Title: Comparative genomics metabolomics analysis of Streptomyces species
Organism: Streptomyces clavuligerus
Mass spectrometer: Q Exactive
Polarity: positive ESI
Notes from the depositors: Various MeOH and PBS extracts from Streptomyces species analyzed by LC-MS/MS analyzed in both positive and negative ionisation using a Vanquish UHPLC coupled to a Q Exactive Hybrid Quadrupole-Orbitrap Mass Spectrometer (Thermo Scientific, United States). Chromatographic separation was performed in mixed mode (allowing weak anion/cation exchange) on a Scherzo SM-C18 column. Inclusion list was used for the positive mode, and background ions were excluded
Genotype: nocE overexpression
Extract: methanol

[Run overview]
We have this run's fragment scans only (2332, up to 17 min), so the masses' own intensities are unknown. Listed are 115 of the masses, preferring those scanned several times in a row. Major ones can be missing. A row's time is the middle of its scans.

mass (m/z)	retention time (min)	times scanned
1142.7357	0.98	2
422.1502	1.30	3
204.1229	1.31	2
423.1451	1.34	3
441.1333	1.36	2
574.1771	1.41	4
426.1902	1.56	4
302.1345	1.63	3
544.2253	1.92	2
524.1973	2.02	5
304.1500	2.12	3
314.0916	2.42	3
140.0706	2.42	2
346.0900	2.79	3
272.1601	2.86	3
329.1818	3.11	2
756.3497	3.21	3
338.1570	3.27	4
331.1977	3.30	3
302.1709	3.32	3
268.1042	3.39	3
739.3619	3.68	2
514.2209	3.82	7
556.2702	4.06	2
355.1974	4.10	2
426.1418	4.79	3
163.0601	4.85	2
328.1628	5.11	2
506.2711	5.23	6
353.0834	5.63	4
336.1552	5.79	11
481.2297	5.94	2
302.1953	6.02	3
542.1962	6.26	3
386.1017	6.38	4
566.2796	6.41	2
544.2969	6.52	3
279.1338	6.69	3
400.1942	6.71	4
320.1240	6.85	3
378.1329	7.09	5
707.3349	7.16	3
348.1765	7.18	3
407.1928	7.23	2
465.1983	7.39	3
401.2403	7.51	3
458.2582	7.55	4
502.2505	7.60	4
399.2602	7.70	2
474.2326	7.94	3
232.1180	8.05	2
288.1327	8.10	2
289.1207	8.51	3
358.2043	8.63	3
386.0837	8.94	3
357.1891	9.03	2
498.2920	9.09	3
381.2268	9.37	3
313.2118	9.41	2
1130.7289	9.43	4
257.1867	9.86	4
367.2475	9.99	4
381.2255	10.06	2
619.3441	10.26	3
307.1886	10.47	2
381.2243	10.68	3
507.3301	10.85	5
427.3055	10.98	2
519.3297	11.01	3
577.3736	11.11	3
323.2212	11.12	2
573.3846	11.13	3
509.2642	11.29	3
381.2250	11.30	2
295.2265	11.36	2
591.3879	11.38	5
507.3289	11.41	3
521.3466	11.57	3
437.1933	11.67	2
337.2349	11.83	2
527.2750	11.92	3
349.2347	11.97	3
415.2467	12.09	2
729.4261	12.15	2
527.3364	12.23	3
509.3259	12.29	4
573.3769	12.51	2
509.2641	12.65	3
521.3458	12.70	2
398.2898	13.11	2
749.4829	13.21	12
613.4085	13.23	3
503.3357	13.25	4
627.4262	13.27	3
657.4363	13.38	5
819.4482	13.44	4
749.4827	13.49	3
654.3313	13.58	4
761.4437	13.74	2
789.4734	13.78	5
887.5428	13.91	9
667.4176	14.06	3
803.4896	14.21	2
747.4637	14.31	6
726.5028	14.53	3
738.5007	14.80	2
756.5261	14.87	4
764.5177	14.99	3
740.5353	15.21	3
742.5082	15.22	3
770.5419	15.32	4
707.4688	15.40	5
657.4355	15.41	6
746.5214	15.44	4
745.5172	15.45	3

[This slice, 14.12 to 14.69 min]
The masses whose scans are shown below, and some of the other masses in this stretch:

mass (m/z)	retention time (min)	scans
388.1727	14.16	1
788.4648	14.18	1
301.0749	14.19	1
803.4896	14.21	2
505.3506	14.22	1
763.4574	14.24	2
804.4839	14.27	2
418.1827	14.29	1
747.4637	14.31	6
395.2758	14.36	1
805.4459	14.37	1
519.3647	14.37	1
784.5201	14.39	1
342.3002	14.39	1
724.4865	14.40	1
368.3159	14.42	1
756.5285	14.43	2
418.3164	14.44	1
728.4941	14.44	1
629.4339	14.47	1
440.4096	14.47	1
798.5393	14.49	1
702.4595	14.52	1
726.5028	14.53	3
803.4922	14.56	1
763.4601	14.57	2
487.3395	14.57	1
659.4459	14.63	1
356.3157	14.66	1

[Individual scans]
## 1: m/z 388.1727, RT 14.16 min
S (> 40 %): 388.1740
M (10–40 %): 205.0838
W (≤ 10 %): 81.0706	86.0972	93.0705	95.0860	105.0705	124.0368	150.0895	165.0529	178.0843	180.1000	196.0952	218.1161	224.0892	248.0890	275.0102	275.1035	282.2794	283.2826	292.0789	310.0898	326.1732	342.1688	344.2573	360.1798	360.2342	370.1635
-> C19H27NNaO6+; most likely C19H27NO6 as [M+Na]+. No structure assigned. This ion alone may not settle the call. Confidence 0.89.
Peak formulas, by exact mass:
- 388.1740 = C19H27NNaO6+ (precursor)
- 370.1635 = C19H25NNaO5+ loss of H2O
- 342.1688 = C18H25NNaO4+ loss of CH2O2
- 326.1732 = C18H25NNaO3+ loss of CH2O3
- 292.0789 = C12H15NNaO6+ loss of C7H12
- 248.0890 = C11H15NNaO4+ loss of C8H12O2
- 224.0892 = C9H15NNaO4+ loss of C10H12O2
- 218.1161 = C11H17NNaO2+ loss of C8H10O4
- 205.0838 = C10H14NaO3+ loss of C9H13NO3
- 196.0952 = C8H15NNaO3+ loss of C11H12O3
- 180.1000 = C8H15NNaO2+
- 178.0843 = C8H13NNaO2+
- 165.0529 = C7H10NaO3+
- 150.0895 = C7H13NNaO+
- 124.0368 = C4H7NNaO2+
- 105.0705 = C8H9+
- 95.0860 = C7H11+
- 93.0705 = C7H9+
- 86.0972 = C5H12N+
- 81.0706 = C6H9+

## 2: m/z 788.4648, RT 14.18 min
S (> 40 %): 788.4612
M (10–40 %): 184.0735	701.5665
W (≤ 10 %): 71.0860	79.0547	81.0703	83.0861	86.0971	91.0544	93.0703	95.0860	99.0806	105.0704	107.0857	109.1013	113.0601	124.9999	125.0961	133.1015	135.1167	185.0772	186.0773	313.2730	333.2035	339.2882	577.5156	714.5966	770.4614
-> By mass alone: 135.1167 C10H15+, 133.1015 C10H13+, 125.0961 C8H13O+, 113.0601 C6H9O2+, 109.1013 C8H13+, 107.0857 C8H11+, 105.0704 C8H9+, 95.0860 C7H11+, 93.0703 C7H9+, 91.0544 C7H7+, 81.0703 C6H9+, 79.0547 C6H7+, 71.0860 C5H11+.

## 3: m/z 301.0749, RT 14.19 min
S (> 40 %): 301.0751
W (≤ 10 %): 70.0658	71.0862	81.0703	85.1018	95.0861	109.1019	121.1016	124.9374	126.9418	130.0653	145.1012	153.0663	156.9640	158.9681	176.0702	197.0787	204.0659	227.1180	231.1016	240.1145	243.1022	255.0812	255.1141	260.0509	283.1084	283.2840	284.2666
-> By mass alone: 145.1012 C11H13+, 130.0653 C9H8N+, 121.1016 C9H13+, 95.0861 C7H11+, 81.0703 C6H9+. Possible markers: 130.0653 (indole methylene).

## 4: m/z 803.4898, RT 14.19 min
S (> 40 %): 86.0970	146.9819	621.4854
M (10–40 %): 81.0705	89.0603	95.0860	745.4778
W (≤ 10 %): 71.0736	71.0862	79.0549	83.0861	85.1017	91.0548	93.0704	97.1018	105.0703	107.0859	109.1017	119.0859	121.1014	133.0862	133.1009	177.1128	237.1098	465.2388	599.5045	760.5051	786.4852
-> By mass alone: 133.0862 C6H13O3+, 109.1017 C8H13+, 95.0860 C7H11+, 93.0704 C7H9+, 91.0548 C7H7+, 89.0603 C4H9O2+, 86.0970 C5H12N+. Possible markers: 89.0603 (polyethylene glycol unit), 86.0970 (leucine or isoleucine immonium).

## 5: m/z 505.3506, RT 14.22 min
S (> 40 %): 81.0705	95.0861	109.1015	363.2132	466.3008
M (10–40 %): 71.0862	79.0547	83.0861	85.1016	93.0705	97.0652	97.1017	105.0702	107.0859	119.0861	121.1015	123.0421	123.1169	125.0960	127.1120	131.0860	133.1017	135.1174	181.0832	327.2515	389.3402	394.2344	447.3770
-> By mass alone: 135.1174 C10H15+, 133.1017 C10H13+, 131.0860 C10H11+, 127.1120 C8H15O+, 125.0960 C8H13O+, 123.1169 C9H15+, 121.1015 C9H13+, 119.0861 C9H11+, 109.1015 C8H13+, 107.0859 C8H11+, 105.0702 C8H9+, 97.1017 C7H13+, 97.0652 C6H9O+, 95.0861 C7H11+, 93.0705 C7H9+, 85.1016 C6H13+, 83.0861 C6H11+, 79.0547 C6H7+.

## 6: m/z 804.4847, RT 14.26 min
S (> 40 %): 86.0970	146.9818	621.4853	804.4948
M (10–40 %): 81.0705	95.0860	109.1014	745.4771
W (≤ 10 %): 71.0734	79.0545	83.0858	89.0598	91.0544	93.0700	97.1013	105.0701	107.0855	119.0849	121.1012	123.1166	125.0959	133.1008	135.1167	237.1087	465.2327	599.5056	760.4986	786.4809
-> By mass alone: 123.1166 C9H15+, 109.1014 C8H13+, 107.0855 C8H11+, 95.0860 C7H11+, 93.0700 C7H9+, 91.0544 C7H7+, 86.0970 C5H12N+, 83.0858 C6H11+, 81.0705 C6H9+, 79.0545 C6H7+. Possible markers: 86.0970 (leucine or isoleucine immonium).

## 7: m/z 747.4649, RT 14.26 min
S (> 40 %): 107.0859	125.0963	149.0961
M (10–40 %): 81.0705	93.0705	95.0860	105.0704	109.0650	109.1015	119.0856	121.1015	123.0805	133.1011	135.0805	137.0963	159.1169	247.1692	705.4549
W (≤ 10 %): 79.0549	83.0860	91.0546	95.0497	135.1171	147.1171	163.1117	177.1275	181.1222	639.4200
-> Likely Nigericin, COC1CC(CC2CCC(C)C(C(C)C(=O)O)O2)OC2(OC(C)(C3CCC(C)(C4OC(C5OC(O)(CO)C(C)CC5C)CC4C)O3)CC2C)C1C or a close isomer (C40H68O11, [M+Na]+). This ion alone may not settle the call. Confidence 0.76.
Peak formulas, by exact mass:
- 705.4549 = C38H66NaO10+ loss of C2H2O
- 247.1692 = C16H23O2+
- 181.1222 = C11H17O2+
- 177.1275 = C12H17O+
- 163.1117 = C11H15O+
- 159.1169 = C12H15+
- 149.0961 = C10H13O+
- 147.1171 = C11H15+
- 137.0963 = C9H13O+
- 135.1171 = C10H15+
- 135.0805 = C9H11O+
- 133.1011 = C10H13+
- 125.0963 = C8H13O+
- 123.0805 = C8H11O+
- 121.1015 = C9H13+
- 119.0856 = C9H11+
- 109.1015 = C8H13+
- 109.0650 = C7H9O+
- 107.0859 = C8H11+
- 105.0704 = C8H9+
- 95.0860 = C7H11+
- 95.0497 = C6H7O+
- 93.0705 = C7H9+
- 91.0546 = C7H7+
- 83.0860 = C6H11+
- 81.0705 = C6H9+
- 79.0549 = C6H7+

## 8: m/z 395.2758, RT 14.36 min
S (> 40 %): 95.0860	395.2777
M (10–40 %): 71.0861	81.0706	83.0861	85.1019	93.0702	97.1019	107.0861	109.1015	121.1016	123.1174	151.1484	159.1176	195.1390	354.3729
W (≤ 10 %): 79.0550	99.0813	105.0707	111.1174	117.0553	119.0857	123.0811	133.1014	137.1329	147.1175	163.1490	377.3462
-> Ion formula probably C19H35N6O3+. This ion alone may not settle the call. Confidence 0.55.
Peak formulas, by exact mass:
- 395.2777 = C19H35N6O3+ (precursor)
- 195.1390 = C12H19O2+
- 163.1490 = C12H19+
- 159.1176 = C12H15+
- 151.1484 = C11H19+
- 147.1175 = C11H15+
- 137.1329 = C10H17+
- 133.1014 = C10H13+
- 123.1174 = C9H15+
- 123.0811 = C8H11O+
- 121.1016 = C9H13+
- 119.0857 = C9H11+
- 117.0553 = C5H9O3+
- 111.1174 = C8H15+
- 109.1015 = C8H13+
- 107.0861 = C8H11+
- 105.0707 = C8H9+
- 99.0813 = C6H11O+
- 97.1019 = C7H13+
- 95.0860 = C7H11+
- 93.0702 = C7H9+
- 85.1019 = C6H13+
- 83.0861 = C6H11+
- 81.0706 = C6H9+
- 79.0550 = C6H7+
- 71.0861 = C5H11+

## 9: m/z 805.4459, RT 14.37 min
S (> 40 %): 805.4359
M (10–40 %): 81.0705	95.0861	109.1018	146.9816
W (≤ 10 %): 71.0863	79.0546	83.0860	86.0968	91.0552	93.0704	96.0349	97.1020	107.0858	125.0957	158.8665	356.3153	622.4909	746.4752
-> By mass alone: 107.0858 C8H11+, 95.0861 C7H11+, 93.0704 C7H9+, 86.0968 C5H12N+, 83.0860 C6H11+, 81.0705 C6H9+, 79.0546 C6H7+. Possible markers: 86.0968 (leucine or isoleucine immonium).

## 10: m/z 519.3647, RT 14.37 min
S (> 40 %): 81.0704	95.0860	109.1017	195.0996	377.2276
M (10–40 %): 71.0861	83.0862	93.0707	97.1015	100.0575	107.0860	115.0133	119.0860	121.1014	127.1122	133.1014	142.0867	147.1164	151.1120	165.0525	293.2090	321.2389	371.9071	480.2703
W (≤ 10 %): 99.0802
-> By mass alone: 151.1120 C10H15O+, 142.0867 C7H12NO2+, 133.1014 C10H13+, 127.1122 C8H15O+, 121.1014 C9H13+, 119.0860 C9H11+, 109.1017 C8H13+, 107.0860 C8H11+, 99.0802 C6H11O+, 97.1015 C7H13+, 95.0860 C7H11+, 81.0704 C6H9+, 71.0861 C5H11+.

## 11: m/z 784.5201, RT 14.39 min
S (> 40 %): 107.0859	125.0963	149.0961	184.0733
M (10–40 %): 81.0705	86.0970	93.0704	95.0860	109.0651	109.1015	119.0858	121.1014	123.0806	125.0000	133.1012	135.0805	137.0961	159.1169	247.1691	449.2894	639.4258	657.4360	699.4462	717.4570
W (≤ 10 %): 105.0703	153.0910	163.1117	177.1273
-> By mass alone: 163.1117 C11H15O+, 159.1169 C12H15+, 149.0961 C10H13O+, 137.0961 C9H13O+, 135.0805 C9H11O+, 133.1012 C10H13+, 125.0963 C8H13O+, 123.0806 C8H11O+, 121.1014 C9H13+, 119.0858 C9H11+, 109.1015 C8H13+, 109.0651 C7H9O+, 107.0859 C8H11+, 105.0703 C8H9+, 95.0860 C7H11+, 93.0704 C7H9+, 86.0970 C5H12N+, 81.0705 C6H9+.

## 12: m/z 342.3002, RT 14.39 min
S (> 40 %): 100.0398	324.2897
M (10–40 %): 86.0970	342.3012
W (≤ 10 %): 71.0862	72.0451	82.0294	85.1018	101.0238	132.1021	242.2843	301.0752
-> Likely 4-(hexadecylamino)-4-oxobutanoic acid, CCCCCCCCCCCCCCCCNC(=O)CCC(=O)O or a close isomer (C20H39NO3, [M+H]+). Confidence 0.71.
Peak formulas, by exact mass:
- 342.3012 = C20H40NO3+ (precursor)
- 324.2897 = C20H38NO2+ loss of H2O
- 242.2843 = C16H36N+ loss of C4H4O3
- 132.1021 = C6H14NO2+
- 100.0398 = C4H6NO2+
- 86.0970 = C5H12N+
- 85.1018 = C6H13+
- 72.0451 = C3H6NO+
- 71.0862 = C5H11+

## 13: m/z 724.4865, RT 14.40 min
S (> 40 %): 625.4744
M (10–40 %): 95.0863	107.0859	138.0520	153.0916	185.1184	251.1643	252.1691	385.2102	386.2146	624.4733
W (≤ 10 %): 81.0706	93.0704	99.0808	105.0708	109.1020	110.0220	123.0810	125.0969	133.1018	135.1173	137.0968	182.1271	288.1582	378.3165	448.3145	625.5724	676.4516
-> By mass alone: 153.0916 C9H13O2+, 135.1173 C10H15+, 123.0810 C8H11O+, 107.0859 C8H11+, 93.0704 C7H9+.

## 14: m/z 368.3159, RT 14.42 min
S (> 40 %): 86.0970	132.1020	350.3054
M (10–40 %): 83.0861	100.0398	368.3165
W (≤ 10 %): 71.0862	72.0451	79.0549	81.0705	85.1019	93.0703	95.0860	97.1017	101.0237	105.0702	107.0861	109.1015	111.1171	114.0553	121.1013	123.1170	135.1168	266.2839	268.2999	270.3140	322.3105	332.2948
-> The ion is C22H42NO3+. Confidence 1.00. Class: Fatty Acyls.
Peak formulas, by exact mass:
- 368.3165 = C22H42NO3+ (precursor)
- 350.3054 = C22H40NO2+ loss of H2O
- 268.2999 = C18H38N+ loss of C4H4O3
- 132.1020 = C6H14NO2+
- 100.0398 = C4H6NO2+
- 97.1017 = C7H13+
- 95.0860 = C7H11+
- 86.0970 = C5H12N+
- 83.0861 = C6H11+
- 81.0705 = C6H9+
- 72.0451 = C3H6NO+

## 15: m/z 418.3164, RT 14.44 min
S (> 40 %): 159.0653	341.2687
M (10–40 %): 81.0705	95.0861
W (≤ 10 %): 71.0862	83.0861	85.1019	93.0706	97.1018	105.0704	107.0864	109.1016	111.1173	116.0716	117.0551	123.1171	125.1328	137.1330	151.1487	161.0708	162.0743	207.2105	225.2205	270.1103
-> Ion formula probably C22H44NO6+.
Peak formulas, by exact mass:
- 341.2687 = C20H37O4+ loss of C2H7NO2
- 159.0653 = C7H11O4+
- 123.1171 = C9H15+
- 111.1173 = C8H15+
- 109.1016 = C8H13+
- 97.1018 = C7H13+
- 95.0861 = C7H11+
- 85.1019 = C6H13+
- 83.0861 = C6H11+
- 81.0705 = C6H9+
- 71.0862 = C5H11+

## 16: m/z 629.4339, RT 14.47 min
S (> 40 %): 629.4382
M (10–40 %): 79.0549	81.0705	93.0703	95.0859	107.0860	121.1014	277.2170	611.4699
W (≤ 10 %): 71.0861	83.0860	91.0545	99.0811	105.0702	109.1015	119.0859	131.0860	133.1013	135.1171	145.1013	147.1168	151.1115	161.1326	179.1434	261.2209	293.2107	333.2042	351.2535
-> By mass alone: 161.1326 C12H17+, 151.1115 C10H15O+, 147.1168 C11H15+, 145.1013 C11H13+, 135.1171 C10H15+, 133.1013 C10H13+, 131.0860 C10H11+, 121.1014 C9H13+, 119.0859 C9H11+, 109.1015 C8H13+, 107.0860 C8H11+, 105.0702 C8H9+, 99.0811 C6H11O+, 95.0859 C7H11+, 93.0703 C7H9+, 91.0545 C7H7+, 83.0860 C6H11+, 81.0705 C6H9+, 71.0861 C5H11+. Possible markers: 91.0545 (benzyl or tropylium).

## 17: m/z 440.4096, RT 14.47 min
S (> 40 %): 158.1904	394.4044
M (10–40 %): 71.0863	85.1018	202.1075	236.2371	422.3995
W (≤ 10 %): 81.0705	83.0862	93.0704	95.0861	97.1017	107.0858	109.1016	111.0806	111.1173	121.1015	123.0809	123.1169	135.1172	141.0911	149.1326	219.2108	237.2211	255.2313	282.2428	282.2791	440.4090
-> C27H54NO3+; most likely C27H53NO3 as [M+H]+. No structure assigned. Confidence 0.99.
Peak formulas, by exact mass:
- 440.4090 = C27H54NO3+ (precursor)
- 422.3995 = C27H52NO2+ loss of H2O
- 394.4044 = C26H52NO+ loss of CH2O2
- 282.2428 = C17H32NO2+ loss of C10H22O
- 255.2313 = C16H31O2+ loss of C11H23NO
- 237.2211 = C16H29O+
- 236.2371 = C16H30N+
- 219.2108 = C16H27+
- 158.1904 = C10H24N+
- 149.1326 = C11H17+
- 141.0911 = C8H13O2+
- 135.1172 = C10H15+
- 123.1169 = C9H15+
- 121.1015 = C9H13+
- 109.1016 = C8H13+
- 107.0858 = C8H11+
- 97.1017 = C7H13+
- 95.0861 = C7H11+
- 93.0704 = C7H9+
- 85.1018 = C6H13+
- 83.0862 = C6H11+
- 81.0705 = C6H9+
- 71.0863 = C5H11+

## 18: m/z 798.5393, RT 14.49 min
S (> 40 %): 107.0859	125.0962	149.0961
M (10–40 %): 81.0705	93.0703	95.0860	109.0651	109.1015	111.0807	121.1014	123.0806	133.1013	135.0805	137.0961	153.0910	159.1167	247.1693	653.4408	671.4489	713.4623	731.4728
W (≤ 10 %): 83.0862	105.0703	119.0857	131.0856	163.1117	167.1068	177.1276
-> Tentatively CCC(=O)OC1(CO)OC(C2CC(C)C(C3(C)CCC(C4(C)CC(C)C5(OC(CC6CCC(C)C(C(C)C(=O)O)O6)CC(OC)C5C)O4)O3)O2)C(C)CC1C or a related isomer (C43H72O12, [M+NH4]+). Confidence 0.51.
Peak formulas, by exact mass:
- 731.4728 = C42H67O10+
- 713.4623 = C42H65O9+
- 653.4408 = C40H61O7+
- 247.1693 = C16H23O2+
- 177.1276 = C12H17O+
- 167.1068 = C10H15O2+
- 163.1117 = C11H15O+
- 159.1167 = C12H15+
- 153.0910 = C9H13O2+
- 149.0961 = C10H13O+
- 137.0961 = C9H13O+
- 135.0805 = C9H11O+
- 133.1013 = C10H13+
- 131.0856 = C10H11+
- 125.0962 = C8H13O+
- 123.0806 = C8H11O+
- 121.1014 = C9H13+
- 119.0857 = C9H11+
- 111.0807 = C7H11O+
- 109.1015 = C8H13+
- 109.0651 = C7H9O+
- 107.0859 = C8H11+
- 105.0703 = C8H9+
- 95.0860 = C7H11+
- 93.0703 = C7H9+
- 83.0862 = C6H11+
- 81.0705 = C6H9+

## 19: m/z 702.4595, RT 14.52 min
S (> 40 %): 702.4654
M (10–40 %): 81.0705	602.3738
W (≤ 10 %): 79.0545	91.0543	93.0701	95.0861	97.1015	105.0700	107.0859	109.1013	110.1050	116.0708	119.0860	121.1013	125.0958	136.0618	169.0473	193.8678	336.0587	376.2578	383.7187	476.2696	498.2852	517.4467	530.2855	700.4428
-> By mass alone: 136.0618 C5H6N5+, 125.0958 C8H13O+, 121.1013 C9H13+, 119.0860 C9H11+, 116.0708 C5H10NO2+, 109.1013 C8H13+, 107.0859 C8H11+, 105.0700 C8H9+, 97.1015 C7H13+, 95.0861 C7H11+, 93.0701 C7H9+, 91.0543 C7H7+, 81.0705 C6H9+, 79.0545 C6H7+. Possible markers: 136.0618 (protonated adenine), 91.0543 (benzyl or tropylium).

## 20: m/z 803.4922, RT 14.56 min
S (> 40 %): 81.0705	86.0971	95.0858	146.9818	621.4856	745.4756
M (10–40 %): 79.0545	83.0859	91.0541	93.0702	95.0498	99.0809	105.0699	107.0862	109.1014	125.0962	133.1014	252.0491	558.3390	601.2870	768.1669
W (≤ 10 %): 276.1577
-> Appears at about the same time as scan 18, and together they fit one molecule, C43H72O12, as [M+NH4]+ there and [M+Na]+ here. From this scan alone: By mass alone: 133.1014 C10H13+, 125.0962 C8H13O+, 109.1014 C8H13+, 105.0699 C8H9+, 99.0809 C6H11O+, 95.0858 C7H11+, 93.0702 C7H9+, 91.0541 C7H7+, 83.0859 C6H11+, 81.0705 C6H9+, 79.0545 C6H7+.

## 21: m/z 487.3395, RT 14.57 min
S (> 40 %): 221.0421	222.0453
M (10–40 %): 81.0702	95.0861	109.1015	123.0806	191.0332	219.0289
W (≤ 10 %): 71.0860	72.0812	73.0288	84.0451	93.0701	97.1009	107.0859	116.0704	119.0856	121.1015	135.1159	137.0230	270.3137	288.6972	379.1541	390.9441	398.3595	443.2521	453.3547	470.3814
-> By mass alone: 137.0230 C7H5O3+, 123.0806 C8H11O+, 121.1015 C9H13+, 119.0856 C9H11+, 116.0704 C5H10NO2+, 109.1015 C8H13+, 95.0861 C7H11+, 93.0701 C7H9+, 81.0702 C6H9+, 73.0288 C3H5O2+, 71.0860 C5H11+.

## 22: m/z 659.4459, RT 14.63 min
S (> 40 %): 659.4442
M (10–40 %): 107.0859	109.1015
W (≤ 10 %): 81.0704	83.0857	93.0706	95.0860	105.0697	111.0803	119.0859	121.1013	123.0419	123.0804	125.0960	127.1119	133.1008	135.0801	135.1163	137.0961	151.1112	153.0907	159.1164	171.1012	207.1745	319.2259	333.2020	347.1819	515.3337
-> By mass alone: 137.0961 C9H13O+, 135.0801 C9H11O+, 127.1119 C8H15O+, 125.0960 C8H13O+, 123.0804 C8H11O+, 121.1013 C9H13+, 119.0859 C9H11+, 111.0803 C7H11O+, 109.1015 C8H13+, 107.0859 C8H11+, 105.0697 C8H9+, 95.0860 C7H11+, 83.0857 C6H11+, 81.0704 C6H9+.

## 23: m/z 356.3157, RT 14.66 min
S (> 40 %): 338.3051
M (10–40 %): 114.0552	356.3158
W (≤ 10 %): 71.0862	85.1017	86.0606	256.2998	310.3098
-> Tentatively 4-[hexadecyl(methyl)amino]-4-oxobutanoic acid, CCCCCCCCCCCCCCCCN(C)C(=O)CCC(=O)O or a related isomer (C21H41NO3, [M+H]+). Confidence 0.68.
Peak formulas, by exact mass:
- 356.3158 = C21H42NO3+ (precursor)
- 338.3051 = C21H40NO2+ loss of H2O
- 256.2998 = C17H38N+ loss of C4H4O3
- 114.0552 = C5H8NO2+
- 86.0606 = C4H8NO+
- 85.1017 = C6H13+
- 71.0862 = C5H11+

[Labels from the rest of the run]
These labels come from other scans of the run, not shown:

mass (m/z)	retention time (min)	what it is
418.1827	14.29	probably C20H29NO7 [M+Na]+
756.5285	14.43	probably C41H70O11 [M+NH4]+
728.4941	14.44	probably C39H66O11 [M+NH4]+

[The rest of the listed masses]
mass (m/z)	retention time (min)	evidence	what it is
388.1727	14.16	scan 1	probably C19H27NO6 [M+Na]+
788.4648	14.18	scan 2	unlabelled
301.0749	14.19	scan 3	unlabelled
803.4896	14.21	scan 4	unlabelled
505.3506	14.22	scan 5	unlabelled
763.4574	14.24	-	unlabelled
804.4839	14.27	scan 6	unlabelled
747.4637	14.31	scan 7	likely Nigericin or an isomer, C40H68O11 [M+Na]+
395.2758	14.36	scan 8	tentatively C19H35N6O3+
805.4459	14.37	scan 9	unlabelled
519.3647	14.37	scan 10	unlabelled
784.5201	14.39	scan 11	unlabelled
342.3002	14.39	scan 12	likely 4-(hexadecylamino)-4-oxobutanoic acid or an isomer, C20H39NO3 [M+H]+
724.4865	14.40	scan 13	unlabelled
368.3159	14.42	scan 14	C22H42NO3+
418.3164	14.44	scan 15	tentatively C22H44NO6+
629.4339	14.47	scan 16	unlabelled
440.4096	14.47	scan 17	probably C27H53NO3 [M+H]+
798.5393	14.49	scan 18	tentatively CCC(=O)OC1(CO)OC(C2CC(C)C(C3(C)CCC(C4(C)CC(C)C5(OC(CC6CCC(C)C(C(C)C(=O)O)O6)CC(OC)C5C)O4)O3)O2)C(C)CC1C or an isomer, C43H72O12 [M+NH4]+
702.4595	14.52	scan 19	unlabelled
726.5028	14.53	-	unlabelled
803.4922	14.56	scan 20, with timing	probably [M+Na]+ of the molecule that gives 798.5393 (C43H72O12)
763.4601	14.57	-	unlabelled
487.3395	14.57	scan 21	unlabelled
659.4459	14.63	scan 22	unlabelled
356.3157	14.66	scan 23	tentatively 4-[hexadecyl(methyl)amino]-4-oxobutanoic acid or an isomer, C21H41NO3 [M+H]+

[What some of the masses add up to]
- At 14.49 min, 2 masses probably come from one molecule, tentatively CCC(=O)OC1(CO)OC(C2CC(C)C(C3(C)CCC(C4(C)CC(C)C5(OC(CC6CCC(C)C(C(C)C(=O)O)O6)CC(OC)C5C)O4)O3)O2)C(C)CC1C or an isomer (C43H72O12): 798.5393 [M+NH4]+ and 803.4922 [M+Na]+.